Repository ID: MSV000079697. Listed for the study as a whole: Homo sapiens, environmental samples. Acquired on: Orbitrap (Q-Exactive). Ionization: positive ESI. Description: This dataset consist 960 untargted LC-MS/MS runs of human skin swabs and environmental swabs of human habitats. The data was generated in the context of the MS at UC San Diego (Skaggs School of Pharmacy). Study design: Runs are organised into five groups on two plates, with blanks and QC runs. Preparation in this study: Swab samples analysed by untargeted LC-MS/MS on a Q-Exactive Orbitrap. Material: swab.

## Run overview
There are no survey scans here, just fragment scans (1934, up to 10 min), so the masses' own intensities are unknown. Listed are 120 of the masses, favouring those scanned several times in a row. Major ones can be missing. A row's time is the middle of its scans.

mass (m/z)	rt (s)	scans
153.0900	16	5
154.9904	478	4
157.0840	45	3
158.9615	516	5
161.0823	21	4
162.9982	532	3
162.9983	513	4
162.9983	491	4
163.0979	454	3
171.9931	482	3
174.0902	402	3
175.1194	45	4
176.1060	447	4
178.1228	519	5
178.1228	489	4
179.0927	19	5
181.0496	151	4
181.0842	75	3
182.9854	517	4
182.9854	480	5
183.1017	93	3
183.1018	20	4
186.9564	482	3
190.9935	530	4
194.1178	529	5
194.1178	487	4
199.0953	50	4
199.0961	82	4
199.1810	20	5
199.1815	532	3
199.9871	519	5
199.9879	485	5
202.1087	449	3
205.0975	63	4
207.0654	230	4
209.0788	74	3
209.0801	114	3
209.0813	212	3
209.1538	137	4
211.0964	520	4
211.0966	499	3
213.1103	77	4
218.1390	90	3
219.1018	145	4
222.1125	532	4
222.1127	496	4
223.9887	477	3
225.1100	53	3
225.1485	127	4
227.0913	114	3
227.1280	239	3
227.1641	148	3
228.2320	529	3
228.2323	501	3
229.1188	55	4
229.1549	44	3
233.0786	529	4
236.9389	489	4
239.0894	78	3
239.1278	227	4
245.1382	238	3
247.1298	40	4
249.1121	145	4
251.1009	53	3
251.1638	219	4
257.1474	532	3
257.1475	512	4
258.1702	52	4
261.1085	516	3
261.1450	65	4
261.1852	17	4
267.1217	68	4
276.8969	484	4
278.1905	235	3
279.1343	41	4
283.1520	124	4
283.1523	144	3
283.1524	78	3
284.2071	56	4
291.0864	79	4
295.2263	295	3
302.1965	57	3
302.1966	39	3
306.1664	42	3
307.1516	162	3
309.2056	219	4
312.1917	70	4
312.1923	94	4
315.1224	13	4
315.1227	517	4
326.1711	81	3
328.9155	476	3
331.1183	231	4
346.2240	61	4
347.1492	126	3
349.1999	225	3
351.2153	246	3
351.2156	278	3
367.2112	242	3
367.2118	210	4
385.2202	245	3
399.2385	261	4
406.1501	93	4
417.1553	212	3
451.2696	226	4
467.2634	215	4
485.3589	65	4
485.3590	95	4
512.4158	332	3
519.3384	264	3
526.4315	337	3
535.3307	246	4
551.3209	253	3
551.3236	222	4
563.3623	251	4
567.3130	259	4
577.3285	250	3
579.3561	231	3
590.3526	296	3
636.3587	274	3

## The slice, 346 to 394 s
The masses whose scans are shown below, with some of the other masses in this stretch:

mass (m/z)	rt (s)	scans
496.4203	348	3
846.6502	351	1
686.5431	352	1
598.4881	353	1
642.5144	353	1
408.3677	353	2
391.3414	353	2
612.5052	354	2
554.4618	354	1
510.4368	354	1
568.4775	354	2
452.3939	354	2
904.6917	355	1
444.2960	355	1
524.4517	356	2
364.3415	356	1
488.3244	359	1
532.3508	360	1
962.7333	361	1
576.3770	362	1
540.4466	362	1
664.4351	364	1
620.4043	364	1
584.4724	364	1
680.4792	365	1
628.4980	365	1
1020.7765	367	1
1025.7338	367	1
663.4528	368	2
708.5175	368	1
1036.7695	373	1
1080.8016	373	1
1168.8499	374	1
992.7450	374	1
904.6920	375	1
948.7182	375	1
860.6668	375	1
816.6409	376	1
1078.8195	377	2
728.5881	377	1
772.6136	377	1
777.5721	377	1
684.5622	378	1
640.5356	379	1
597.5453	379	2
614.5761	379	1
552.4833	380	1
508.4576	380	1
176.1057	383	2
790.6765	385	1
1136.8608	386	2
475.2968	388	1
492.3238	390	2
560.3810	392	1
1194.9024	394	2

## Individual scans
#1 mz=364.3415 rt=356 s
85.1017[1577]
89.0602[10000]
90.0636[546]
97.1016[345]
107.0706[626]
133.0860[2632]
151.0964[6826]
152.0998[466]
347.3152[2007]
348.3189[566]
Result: Losses from the precursor: NH3 to 347.3152. [M+NH4]+ of C20H42O4; a weak lead is 2-[2-(2-tetradecoxyethoxy)ethoxy]ethanol, CCCCCCCCCCCCCCOCCOCCOCCO or something close to it. Class: Organooxygen compounds.

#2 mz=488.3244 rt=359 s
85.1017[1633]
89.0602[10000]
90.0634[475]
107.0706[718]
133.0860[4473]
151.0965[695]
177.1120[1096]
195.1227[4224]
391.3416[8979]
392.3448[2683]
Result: [M+NH4]+ of C22H46O8S; probably CCCCCCCCCCCCCCOCCOCCOCCOCCOS(=O)(=O)O or a near isomer. Class: Organic sulfuric acids and derivatives.

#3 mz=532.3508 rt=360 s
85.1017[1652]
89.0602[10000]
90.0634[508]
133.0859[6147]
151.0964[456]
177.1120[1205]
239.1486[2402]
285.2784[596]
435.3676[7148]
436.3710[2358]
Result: [M+NH4]+ of C24H50O9S; a weak lead is CCCCCCCCCCCCCCOCCOCCOCCOCCOCCOS(=O)(=O)O or something close to it. Class: Organic sulfuric acids and derivatives.

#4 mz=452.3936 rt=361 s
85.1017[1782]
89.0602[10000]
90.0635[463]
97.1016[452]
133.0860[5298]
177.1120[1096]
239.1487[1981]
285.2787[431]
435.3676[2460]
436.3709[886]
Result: Losses from the precursor: NH3 to 435.3676. [M+NH4]+ of C24H50O6; a weak lead is CCCCCCCCCCCCCCOCCOCCOCCOCCOCCO or something close to it.

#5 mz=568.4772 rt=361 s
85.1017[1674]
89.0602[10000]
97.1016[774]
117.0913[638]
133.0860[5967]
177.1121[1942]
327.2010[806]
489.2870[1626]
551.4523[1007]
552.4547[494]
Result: Losses from the precursor: NH3 to 551.4523. [M+NH4]+ of C30H62O8; a weak lead is CCCCCCCCCCCCCCCCOCCOCCOCCOCCOCCOCCOCCO or something close to it. Class: Organooxygen compounds.

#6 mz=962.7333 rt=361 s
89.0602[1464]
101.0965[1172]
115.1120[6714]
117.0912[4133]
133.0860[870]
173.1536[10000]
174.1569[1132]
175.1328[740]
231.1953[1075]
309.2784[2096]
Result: Ion formula probably C49H104NO16+.
Candidates for C49H100O16 [M+NH4]+, with the chance of each:
- CCCCOCC(C)OCC(C)OCC(C)OCC(C)OCC(C)OCC(C)OCC(C)OCC(C)OCC(C)OCC(C)OCC(C)OCC(C)OCC(C)OCC(C)OCC(C)O (in silico) (13%)
- something else (87%)

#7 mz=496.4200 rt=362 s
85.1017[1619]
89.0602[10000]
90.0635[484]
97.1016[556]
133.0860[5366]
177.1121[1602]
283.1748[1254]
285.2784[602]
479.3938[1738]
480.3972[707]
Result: Losses from the precursor: NH3 to 479.3938. [M+NH4]+ of C26H54O7; a weak lead is 3,6,9,12,15,18-Hexaoxadotriacontan-1-ol, CCCCCCCCCCCCCCOCCOCCOCCOCCOCCOCCO or something close to it. Class: Organooxygen compounds.

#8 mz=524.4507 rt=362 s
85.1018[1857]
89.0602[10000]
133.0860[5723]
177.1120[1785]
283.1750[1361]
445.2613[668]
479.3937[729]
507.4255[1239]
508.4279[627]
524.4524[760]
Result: Losses from the precursor: NH3 to 507.4255. [M+NH4]+ of C28H58O7; a weak lead is CCCCCCCCCCCCCCCCOCCOCCOCCOCCOCCOCCO or something close to it. Class: Organooxygen compounds.

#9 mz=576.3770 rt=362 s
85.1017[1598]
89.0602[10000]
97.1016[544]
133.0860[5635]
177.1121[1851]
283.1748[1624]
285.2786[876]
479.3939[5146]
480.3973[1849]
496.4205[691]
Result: [M+NH4]+ of C26H54O10S; a weak lead is CCCCCCCCCCCCCCOCCOCCOCCOCCOCCOCCOS(=O)(=O)O or something close to it. Class: Organic sulfuric acids and derivatives.

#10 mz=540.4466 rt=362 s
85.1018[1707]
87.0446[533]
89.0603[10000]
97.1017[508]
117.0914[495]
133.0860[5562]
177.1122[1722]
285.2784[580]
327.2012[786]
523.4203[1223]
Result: Losses from the precursor: NH3 to 523.4203. [M+NH4]+ of C28H58O8; a weak lead is CCCCCCCCCCCCCCOCCOCCOCCOCCOCCOCCOCCO or something close to it. Class: Organooxygen compounds.

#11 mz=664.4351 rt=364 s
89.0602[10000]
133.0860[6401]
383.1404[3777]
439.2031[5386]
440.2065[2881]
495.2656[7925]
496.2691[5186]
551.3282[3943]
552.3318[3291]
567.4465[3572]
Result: Likely formula C30H62O12S ([M+NH4]+, ion C30H66NO12S+).

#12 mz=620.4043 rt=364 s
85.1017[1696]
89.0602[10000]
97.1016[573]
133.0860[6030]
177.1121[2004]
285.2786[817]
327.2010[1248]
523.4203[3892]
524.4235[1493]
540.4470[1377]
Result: Losses from the precursor: SO3 to 540.4470. [M+NH4]+ of C28H58O11S; probably CCCCCCCCCCCCCCOCCOCCOCCOCCOCCOCCOCCOS(=O)(=O)O or a near isomer. Class: Organic sulfuric acids and derivatives.

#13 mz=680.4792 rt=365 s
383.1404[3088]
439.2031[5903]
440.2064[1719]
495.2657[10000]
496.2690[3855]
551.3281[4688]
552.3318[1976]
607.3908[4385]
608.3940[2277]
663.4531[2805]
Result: Losses from the precursor: NH3 to 663.4531. Likely Tris(2,4-di-tert-butylphenyl)phosphate, CC(C)(C)c1ccc(OP(=O)(Oc2ccc(C(C)(C)C)cc2C(C)(C)C)Oc2ccc(C(C)(C)C)cc2C(C)(C)C)c(C(C)(C)C)c1 (C42H63O4P, [M+NH4]+).
Candidates for C42H63O4P [M+NH4]+, with the chance of each:
- Tris(2,4-di-tert-butylphenyl)phosphate, CC(C)(C)c1ccc(OP(=O)(Oc2ccc(C(C)(C)C)cc2C(C)(C)C)Oc2ccc(C(C)(C)C)cc2C(C)(C)C)c(C(C)(C)C)c1 (85%)
- something else (15%)

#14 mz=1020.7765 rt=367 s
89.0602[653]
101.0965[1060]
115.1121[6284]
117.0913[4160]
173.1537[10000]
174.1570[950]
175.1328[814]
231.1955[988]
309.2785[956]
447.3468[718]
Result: Ion formula probably C52H110NO17+.
Candidates for C52H106O17 [M+NH4]+, with the chance of each:
- CCCCOCC(C)OCC(C)OCC(C)OCC(C)OCC(C)OCC(C)OCC(C)OCC(C)OCC(C)OCC(C)OCC(C)OCC(C)OCC(C)OCC(C)OCC(C)OCC(C)O (31%)
- something else (69%)

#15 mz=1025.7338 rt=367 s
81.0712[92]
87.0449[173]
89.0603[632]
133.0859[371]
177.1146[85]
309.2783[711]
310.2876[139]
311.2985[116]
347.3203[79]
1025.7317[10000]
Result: Likely formula C52H106O17 ([M+Na]+, ion C52H106NaO17+). Another ion of the same compound would help confirm this.

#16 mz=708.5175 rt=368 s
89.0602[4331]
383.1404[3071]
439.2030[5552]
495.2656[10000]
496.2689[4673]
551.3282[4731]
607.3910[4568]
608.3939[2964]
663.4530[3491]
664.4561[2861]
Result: By mass alone: 89.0602 C4H9O2+. Possible markers: 89.0602 (polyethylene glycol unit). No formula scored well. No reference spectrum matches.

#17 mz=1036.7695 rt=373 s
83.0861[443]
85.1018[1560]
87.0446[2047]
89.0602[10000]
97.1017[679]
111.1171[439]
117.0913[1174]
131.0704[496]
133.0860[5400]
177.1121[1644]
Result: Likely formula C52H106O18 ([M+NH4]+, ion C52H110NO18+).
Candidates for C52H106O18 [M+NH4]+, with the chance of each:
- CCCCCCCCCCCCCCCCCCOCCOCCOCCOCCOCCOCCOCCOCCOCCOCCOCCOCCOCCOCCOCCOCCOCCO (48%)
- something else (52%)

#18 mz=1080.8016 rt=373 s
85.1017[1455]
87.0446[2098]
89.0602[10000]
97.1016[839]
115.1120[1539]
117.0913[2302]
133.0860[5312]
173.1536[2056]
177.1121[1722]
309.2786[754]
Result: Likely formula C54H110O19 ([M+NH4]+, ion C54H114NO19+). Class: Organooxygen compounds.
Candidates for C54H110O19 [M+NH4]+, with the chance of each:
- CCCCCCCCCCCCCCCCCCOCCOCCOCCOCCOCCOCCOCCOCCOCCOCCOCCOCCOCCOCCOCCOCCOCCOCCO (48%)
- something else (52%)

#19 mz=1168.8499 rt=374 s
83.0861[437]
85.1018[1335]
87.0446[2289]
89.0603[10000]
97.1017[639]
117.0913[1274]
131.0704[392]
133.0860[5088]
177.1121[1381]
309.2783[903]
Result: [M+NH4]+ of C58H118O21; a weak lead is CCCCCCCCCCCCCCCCCCOCCOCCOCCOCCOCCOCCOCCOCCOCCOCCOCCOCCOCCOCCOCCOCCOCCOCCOCCOCCO or something close to it.

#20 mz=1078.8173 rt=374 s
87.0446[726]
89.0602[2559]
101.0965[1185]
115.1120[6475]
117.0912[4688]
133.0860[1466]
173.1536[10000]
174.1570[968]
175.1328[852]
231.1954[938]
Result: By mass alone: 117.0912 C6H13O2+, 115.1120 C7H15O+, 101.0965 C6H13O+, 89.0602 C4H9O2+, 87.0446 C4H7O2+. Possible markers: 89.0602 (polyethylene glycol unit). No formula scored well. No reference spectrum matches.

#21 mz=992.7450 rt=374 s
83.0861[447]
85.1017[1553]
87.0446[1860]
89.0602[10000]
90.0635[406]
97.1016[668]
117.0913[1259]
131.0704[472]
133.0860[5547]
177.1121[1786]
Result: [M+NH4]+ of C50H102O17; a weak lead is CCCCCCCCCCCCCCCCCCOCCOCCOCCOCCOCCOCCOCCOCCOCCOCCOCCOCCOCCOCCOCCOCCO or something close to it.

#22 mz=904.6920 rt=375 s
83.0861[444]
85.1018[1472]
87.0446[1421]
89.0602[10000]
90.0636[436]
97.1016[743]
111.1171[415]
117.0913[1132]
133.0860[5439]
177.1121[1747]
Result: Likely formula C46H94O15 ([M+NH4]+, ion C46H98NO15+). Class: Organooxygen compounds.
Candidates for C46H94O15 [M+NH4]+, with the chance of each:
- CCCCCCCCCCCCCCCCCCOCCOCCOCCOCCOCCOCCOCCOCCOCCOCCOCCOCCOCCOCCO (48%)
- something else (52%)

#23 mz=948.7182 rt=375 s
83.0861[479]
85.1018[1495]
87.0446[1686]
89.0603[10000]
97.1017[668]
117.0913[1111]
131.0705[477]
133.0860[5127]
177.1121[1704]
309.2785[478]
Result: Likely formula C48H98O16 ([M+NH4]+, ion C48H102NO16+).
Candidates for C48H98O16 [M+NH4]+, with the chance of each:
- CCCCCCCCCCCCCCCCCCOCCOCCOCCOCCOCCOCCOCCOCCOCCOCCOCCOCCOCCOCCOCCO (48%)
- something else (52%)

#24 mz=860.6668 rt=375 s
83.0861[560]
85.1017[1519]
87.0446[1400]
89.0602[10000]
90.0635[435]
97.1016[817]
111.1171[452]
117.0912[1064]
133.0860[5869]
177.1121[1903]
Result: [M+NH4]+ of C44H90O14; a weak lead is CCCCCCCCCCCCCCCCCCOCCOCCOCCOCCOCCOCCOCCOCCOCCOCCOCCOCCOCCO or something close to it. Class: Organooxygen compounds.

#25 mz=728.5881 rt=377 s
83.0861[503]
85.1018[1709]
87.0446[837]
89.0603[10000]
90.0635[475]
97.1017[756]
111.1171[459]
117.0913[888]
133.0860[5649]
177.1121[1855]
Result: [M+NH4]+ of C38H78O11; a weak lead is CCCCCCCCCCCCCCCCCCOCCOCCOCCOCCOCCOCCOCCOCCOCCOCCO or something close to it. Class: Organooxygen compounds.

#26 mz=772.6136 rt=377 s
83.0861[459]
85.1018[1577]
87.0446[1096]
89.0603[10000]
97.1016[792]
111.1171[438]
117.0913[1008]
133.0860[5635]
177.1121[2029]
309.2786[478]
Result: [M+NH4]+ of C40H82O12; probably CCCCCCCCCCCCCCCCCCOCCOCCOCCOCCOCCOCCOCCOCCOCCOCCOCCO or a near isomer. Class: Organooxygen compounds.

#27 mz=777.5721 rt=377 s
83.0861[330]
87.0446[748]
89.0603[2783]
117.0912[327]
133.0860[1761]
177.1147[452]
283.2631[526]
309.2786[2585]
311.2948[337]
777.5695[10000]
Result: Elutes with scan 26, and together they fit one molecule, C40H82O12, as [M+NH4]+ there and [M+Na]+ here. [M+Na]+ of C40H82O12; a weak lead is CCCCCCCCCCCCCCCCCCOCCOCCOCCOCCOCCOCCOCCOCCOCCOCCOCCO or something close to it. Class: Organooxygen compounds. Another ion of the same compound would help confirm this.

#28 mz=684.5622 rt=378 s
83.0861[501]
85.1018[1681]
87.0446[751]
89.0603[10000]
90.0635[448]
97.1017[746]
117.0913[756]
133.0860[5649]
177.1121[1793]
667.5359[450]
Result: [M+NH4]+ of C36H74O10; a weak lead is CCCCCCCCCCCCCCCCCCOCCOCCOCCOCCOCCOCCOCCOCCOCCO or something close to it.

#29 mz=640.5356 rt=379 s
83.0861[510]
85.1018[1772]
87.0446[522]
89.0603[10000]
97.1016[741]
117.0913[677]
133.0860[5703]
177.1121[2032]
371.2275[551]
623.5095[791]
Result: [M+NH4]+ of C34H70O9; a weak lead is CCCCCCCCCCCCCCCCCCOCCOCCOCCOCCOCCOCCOCCOCCO or something close to it. Class: Organooxygen compounds.

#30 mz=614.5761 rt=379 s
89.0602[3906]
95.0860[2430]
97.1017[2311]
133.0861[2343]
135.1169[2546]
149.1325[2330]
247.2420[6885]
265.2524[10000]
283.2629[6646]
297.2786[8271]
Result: Ion formula probably C37H76NO5+.

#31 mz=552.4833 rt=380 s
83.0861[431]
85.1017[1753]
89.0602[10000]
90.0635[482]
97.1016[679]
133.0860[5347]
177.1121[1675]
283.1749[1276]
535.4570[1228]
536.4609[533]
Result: Losses from the precursor: NH3 to 535.4570. [M+NH4]+ of C30H62O7; probably CCCCCCCCCCCCCCCCCCOCCOCCOCCOCCOCCOCCO or a near isomer. Class: Organooxygen compounds.

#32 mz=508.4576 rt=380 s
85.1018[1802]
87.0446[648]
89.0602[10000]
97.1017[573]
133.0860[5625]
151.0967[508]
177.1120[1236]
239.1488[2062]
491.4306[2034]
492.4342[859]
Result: Losses from the precursor: NH3 to 491.4306. [M+NH4]+ of C28H58O6; a weak lead is 2-[2-[2-[2-(2-octadecoxyethoxy)ethoxy]ethoxy]ethoxy]ethanol, CCCCCCCCCCCCCCCCCCOCCOCCOCCOCCOCCO or something close to it. Class: Organooxygen compounds.

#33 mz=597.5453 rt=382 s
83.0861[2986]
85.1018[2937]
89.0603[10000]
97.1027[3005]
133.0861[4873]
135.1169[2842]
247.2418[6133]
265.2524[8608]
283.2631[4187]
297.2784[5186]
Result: Likely formula C37H72O5 ([M+H]+, ion C37H73O5+). Class: Fatty Acyls.
Candidates for C37H72O5 [M+H]+, with the chance of each:
- (18-methoxy-18-oxooctadecan-7-yl) 12-hydroxyoctadecanoate, CCCCCCC(O)CCCCCCCCCCC(=O)OC(CCCCCC)CCCCCCCCCCC(=O)OC (26%)
- something else (74%)

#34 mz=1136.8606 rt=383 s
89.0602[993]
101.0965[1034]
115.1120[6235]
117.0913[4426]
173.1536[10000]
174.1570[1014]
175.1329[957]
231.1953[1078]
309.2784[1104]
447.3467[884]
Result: By mass alone: 117.0913 C6H13O2+, 115.1120 C7H15O+, 101.0965 C6H13O+, 89.0602 C4H9O2+. No formula scored well. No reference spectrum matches.

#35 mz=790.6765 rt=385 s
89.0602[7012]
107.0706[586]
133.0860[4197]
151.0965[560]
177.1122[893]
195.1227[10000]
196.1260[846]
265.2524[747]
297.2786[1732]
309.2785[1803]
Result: Ion formula probably C45H92NO9+. Another ion of the same compound would help confirm this.

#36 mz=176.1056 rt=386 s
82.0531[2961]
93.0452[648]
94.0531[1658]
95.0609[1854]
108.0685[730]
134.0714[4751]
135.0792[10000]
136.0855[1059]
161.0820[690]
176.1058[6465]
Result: By mass alone: 134.0714 C7H8N3+. No formula scored well. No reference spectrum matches.

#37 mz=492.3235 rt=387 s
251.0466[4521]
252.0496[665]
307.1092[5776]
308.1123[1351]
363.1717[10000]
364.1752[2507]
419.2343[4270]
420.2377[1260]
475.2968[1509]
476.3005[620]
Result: Losses from the precursor: NH3 to 475.2968. [M+NH4]+ of C28H43O4P; best candidate, uncertain: bis(2,4-ditert-butylphenyl) hydrogen phosphate, CC(C)(C)c1ccc(OP(=O)(O)Oc2ccc(C(C)(C)C)cc2C(C)(C)C)c(C(C)(C)C)c1.
Candidates for C28H43O4P [M+NH4]+, with the chance of each:
- bis(2,4-ditert-butylphenyl) hydrogen phosphate, CC(C)(C)c1ccc(OP(=O)(O)Oc2ccc(C(C)(C)C)cc2C(C)(C)C)c(C(C)(C)C)c1 (64%)
- bis(2,6-ditert-butylphenyl) hydrogen phosphate, CC(C)(C)c1cccc(C(C)(C)C)c1OP(=O)(O)Oc1c(C(C)(C)C)cccc1C(C)(C)C (4%)
- bis(3,5-ditert-butylphenyl) hydrogen phosphate, CC(C)(C)c1cc(OP(=O)(O)Oc2cc(C(C)(C)C)cc(C(C)(C)C)c2)cc(C(C)(C)C)c1 (3%)
- something else (29%)

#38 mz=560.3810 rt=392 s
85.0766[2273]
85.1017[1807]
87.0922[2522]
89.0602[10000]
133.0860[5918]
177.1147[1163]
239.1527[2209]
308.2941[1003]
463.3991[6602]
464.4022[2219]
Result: Ion formula probably C26H58NO9S+. Class: Organic sulfuric acids and derivatives.

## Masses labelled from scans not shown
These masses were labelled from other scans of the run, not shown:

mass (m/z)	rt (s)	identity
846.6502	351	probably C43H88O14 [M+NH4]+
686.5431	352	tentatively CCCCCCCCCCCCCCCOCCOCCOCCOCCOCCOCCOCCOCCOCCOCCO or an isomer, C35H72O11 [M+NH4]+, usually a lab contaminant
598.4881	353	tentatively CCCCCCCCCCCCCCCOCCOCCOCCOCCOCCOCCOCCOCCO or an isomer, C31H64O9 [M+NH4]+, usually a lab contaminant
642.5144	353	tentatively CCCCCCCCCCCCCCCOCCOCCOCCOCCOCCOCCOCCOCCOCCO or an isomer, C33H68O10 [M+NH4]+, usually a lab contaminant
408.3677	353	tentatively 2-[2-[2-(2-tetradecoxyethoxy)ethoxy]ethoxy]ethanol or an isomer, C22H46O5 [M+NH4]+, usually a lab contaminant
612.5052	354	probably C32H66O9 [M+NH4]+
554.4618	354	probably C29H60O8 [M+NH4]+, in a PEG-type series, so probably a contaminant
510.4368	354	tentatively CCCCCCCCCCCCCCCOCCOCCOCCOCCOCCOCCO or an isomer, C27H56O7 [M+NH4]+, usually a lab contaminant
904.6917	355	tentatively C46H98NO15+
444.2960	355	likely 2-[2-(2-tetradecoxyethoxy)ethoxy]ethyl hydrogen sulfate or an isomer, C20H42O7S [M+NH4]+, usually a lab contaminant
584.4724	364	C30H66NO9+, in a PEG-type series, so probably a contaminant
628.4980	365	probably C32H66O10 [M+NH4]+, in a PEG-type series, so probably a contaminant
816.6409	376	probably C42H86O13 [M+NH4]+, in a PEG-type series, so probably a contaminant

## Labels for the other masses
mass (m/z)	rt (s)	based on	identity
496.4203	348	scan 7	tentatively 3,6,9,12,15,18-Hexaoxadotriacontan-1-ol or an isomer, C26H54O7 [M+NH4]+, usually a lab contaminant
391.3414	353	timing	probably [M+H]+ of the molecule that gives 408.3677 (C22H46O5), usually a lab contaminant
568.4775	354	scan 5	tentatively CCCCCCCCCCCCCCCCOCCOCCOCCOCCOCCOCCOCCO or an isomer, C30H62O8 [M+NH4]+, usually a lab contaminant
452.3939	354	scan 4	tentatively CCCCCCCCCCCCCCOCCOCCOCCOCCOCCO or an isomer, C24H50O6 [M+NH4]+, usually a lab contaminant
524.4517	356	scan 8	tentatively CCCCCCCCCCCCCCCCOCCOCCOCCOCCOCCOCCO or an isomer, C28H58O7 [M+NH4]+, usually a lab contaminant
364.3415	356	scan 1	tentatively 2-[2-(2-tetradecoxyethoxy)ethoxy]ethanol or an isomer, C20H42O4 [M+NH4]+, usually a lab contaminant
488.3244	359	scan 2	likely CCCCCCCCCCCCCCOCCOCCOCCOCCOS(=O)(=O)O or an isomer, C22H46O8S [M+NH4]+, usually a lab contaminant
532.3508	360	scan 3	tentatively CCCCCCCCCCCCCCOCCOCCOCCOCCOCCOS(=O)(=O)O or an isomer, C24H50O9S [M+NH4]+, usually a lab contaminant
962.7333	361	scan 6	tentatively C49H104NO16+
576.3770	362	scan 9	tentatively CCCCCCCCCCCCCCOCCOCCOCCOCCOCCOCCOS(=O)(=O)O or an isomer, C26H54O10S [M+NH4]+, usually a lab contaminant
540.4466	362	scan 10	tentatively CCCCCCCCCCCCCCOCCOCCOCCOCCOCCOCCOCCO or an isomer, C28H58O8 [M+NH4]+, usually a lab contaminant
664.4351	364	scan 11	probably C30H62O12S [M+NH4]+
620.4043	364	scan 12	likely CCCCCCCCCCCCCCOCCOCCOCCOCCOCCOCCOCCOS(=O)(=O)O or an isomer, C28H58O11S [M+NH4]+, usually a lab contaminant
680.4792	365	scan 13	likely Tris(2,4-di-tert-butylphenyl)phosphate, C42H63O4P [M+NH4]+, usually a lab contaminant
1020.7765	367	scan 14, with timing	probably [M+NH4]+ of the molecule that gives 1025.7338 (C52H106O17)
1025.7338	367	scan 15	probably C52H106O17 [M+Na]+
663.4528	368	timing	probably [M+H]+ of the molecule that gives 680.4792 (likely Tris(2,4-di-tert-butylphenyl)phosphate), usually a lab contaminant
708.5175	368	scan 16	unassigned
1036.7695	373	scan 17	probably C52H106O18 [M+NH4]+, in a PEG-type series, so probably a contaminant
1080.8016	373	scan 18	probably C54H110O19 [M+NH4]+
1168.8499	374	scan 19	tentatively CCCCCCCCCCCCCCCCCCOCCOCCOCCOCCOCCOCCOCCOCCOCCOCCOCCOCCOCCOCCOCCOCCOCCOCCOCCOCCO or an isomer, C58H118O21 [M+NH4]+, usually a lab contaminant
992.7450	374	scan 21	tentatively CCCCCCCCCCCCCCCCCCOCCOCCOCCOCCOCCOCCOCCOCCOCCOCCOCCOCCOCCOCCOCCOCCO or an isomer, C50H102O17 [M+NH4]+, usually a lab contaminant
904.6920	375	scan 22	probably C46H94O15 [M+NH4]+, in a PEG-type series, so probably a contaminant
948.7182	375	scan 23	probably C48H98O16 [M+NH4]+, in a PEG-type series, so probably a contaminant
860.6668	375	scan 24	tentatively CCCCCCCCCCCCCCCCCCOCCOCCOCCOCCOCCOCCOCCOCCOCCOCCOCCOCCOCCO or an isomer, C44H90O14 [M+NH4]+, usually a lab contaminant
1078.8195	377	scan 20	unassigned
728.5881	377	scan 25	tentatively CCCCCCCCCCCCCCCCCCOCCOCCOCCOCCOCCOCCOCCOCCOCCOCCO or an isomer, C38H78O11 [M+NH4]+, usually a lab contaminant
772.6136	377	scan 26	likely CCCCCCCCCCCCCCCCCCOCCOCCOCCOCCOCCOCCOCCOCCOCCOCCOCCO or an isomer, C40H82O12 [M+NH4]+, usually a lab contaminant
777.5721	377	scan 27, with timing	probably [M+Na]+ of the molecule that gives 772.6136 (C40H82O12), usually a lab contaminant
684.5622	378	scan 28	tentatively CCCCCCCCCCCCCCCCCCOCCOCCOCCOCCOCCOCCOCCOCCOCCO or an isomer, C36H74O10 [M+NH4]+, usually a lab contaminant
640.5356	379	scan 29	tentatively CCCCCCCCCCCCCCCCCCOCCOCCOCCOCCOCCOCCOCCOCCO or an isomer, C34H70O9 [M+NH4]+, usually a lab contaminant
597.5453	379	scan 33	probably C37H72O5 [M+H]+
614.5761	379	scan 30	tentatively C37H76NO5+
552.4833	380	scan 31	likely CCCCCCCCCCCCCCCCCCOCCOCCOCCOCCOCCOCCO or an isomer, C30H62O7 [M+NH4]+, usually a lab contaminant
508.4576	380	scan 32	tentatively 2-[2-[2-[2-(2-octadecoxyethoxy)ethoxy]ethoxy]ethoxy]ethanol or an isomer, C28H58O6 [M+NH4]+, usually a lab contaminant
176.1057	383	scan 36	unassigned
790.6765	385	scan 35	tentatively C45H92NO9+
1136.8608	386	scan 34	unassigned
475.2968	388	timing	probably [M+H]+ of the molecule that gives 492.3238 (C28H43O4P), usually a lab contaminant
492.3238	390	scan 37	tentatively bis(2,4-ditert-butylphenyl) hydrogen phosphate, C28H43O4P [M+NH4]+, usually a lab contaminant
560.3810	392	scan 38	tentatively C26H58NO9S+
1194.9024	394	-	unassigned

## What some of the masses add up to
- At 353 s, 2 masses probably come from one molecule, tentatively 2-[2-[2-(2-tetradecoxyethoxy)ethoxy]ethoxy]ethanol or an isomer (C22H46O5), usually a lab contaminant: 408.3677 [M+NH4]+ and 391.3414 [M+H]+.
- At 365 s, 2 masses probably come from one molecule, likely Tris(2,4-di-tert-butylphenyl)phosphate (C42H63O4P), usually a lab contaminant: 680.4792 [M+NH4]+ and 663.4528 [M+H]+.
- At 367 s, 2 masses probably come from one molecule, C52H106O17: 1025.7338 [M+Na]+ and 1020.7765 [M+NH4]+.
- At 377 s, 2 masses probably come from one molecule, likely CCCCCCCCCCCCCCCCCCOCCOCCOCCOCCOCCOCCOCCOCCOCCOCCOCCO or an isomer (C40H82O12), usually a lab contaminant: 772.6136 [M+NH4]+ and 777.5721 [M+Na]+.
- At 390 s, 2 masses probably come from one molecule, tentatively bis(2,4-ditert-butylphenyl) hydrogen phosphate (C28H43O4P), usually a lab contaminant: 492.3238 [M+NH4]+ and 475.2968 [M+H]+.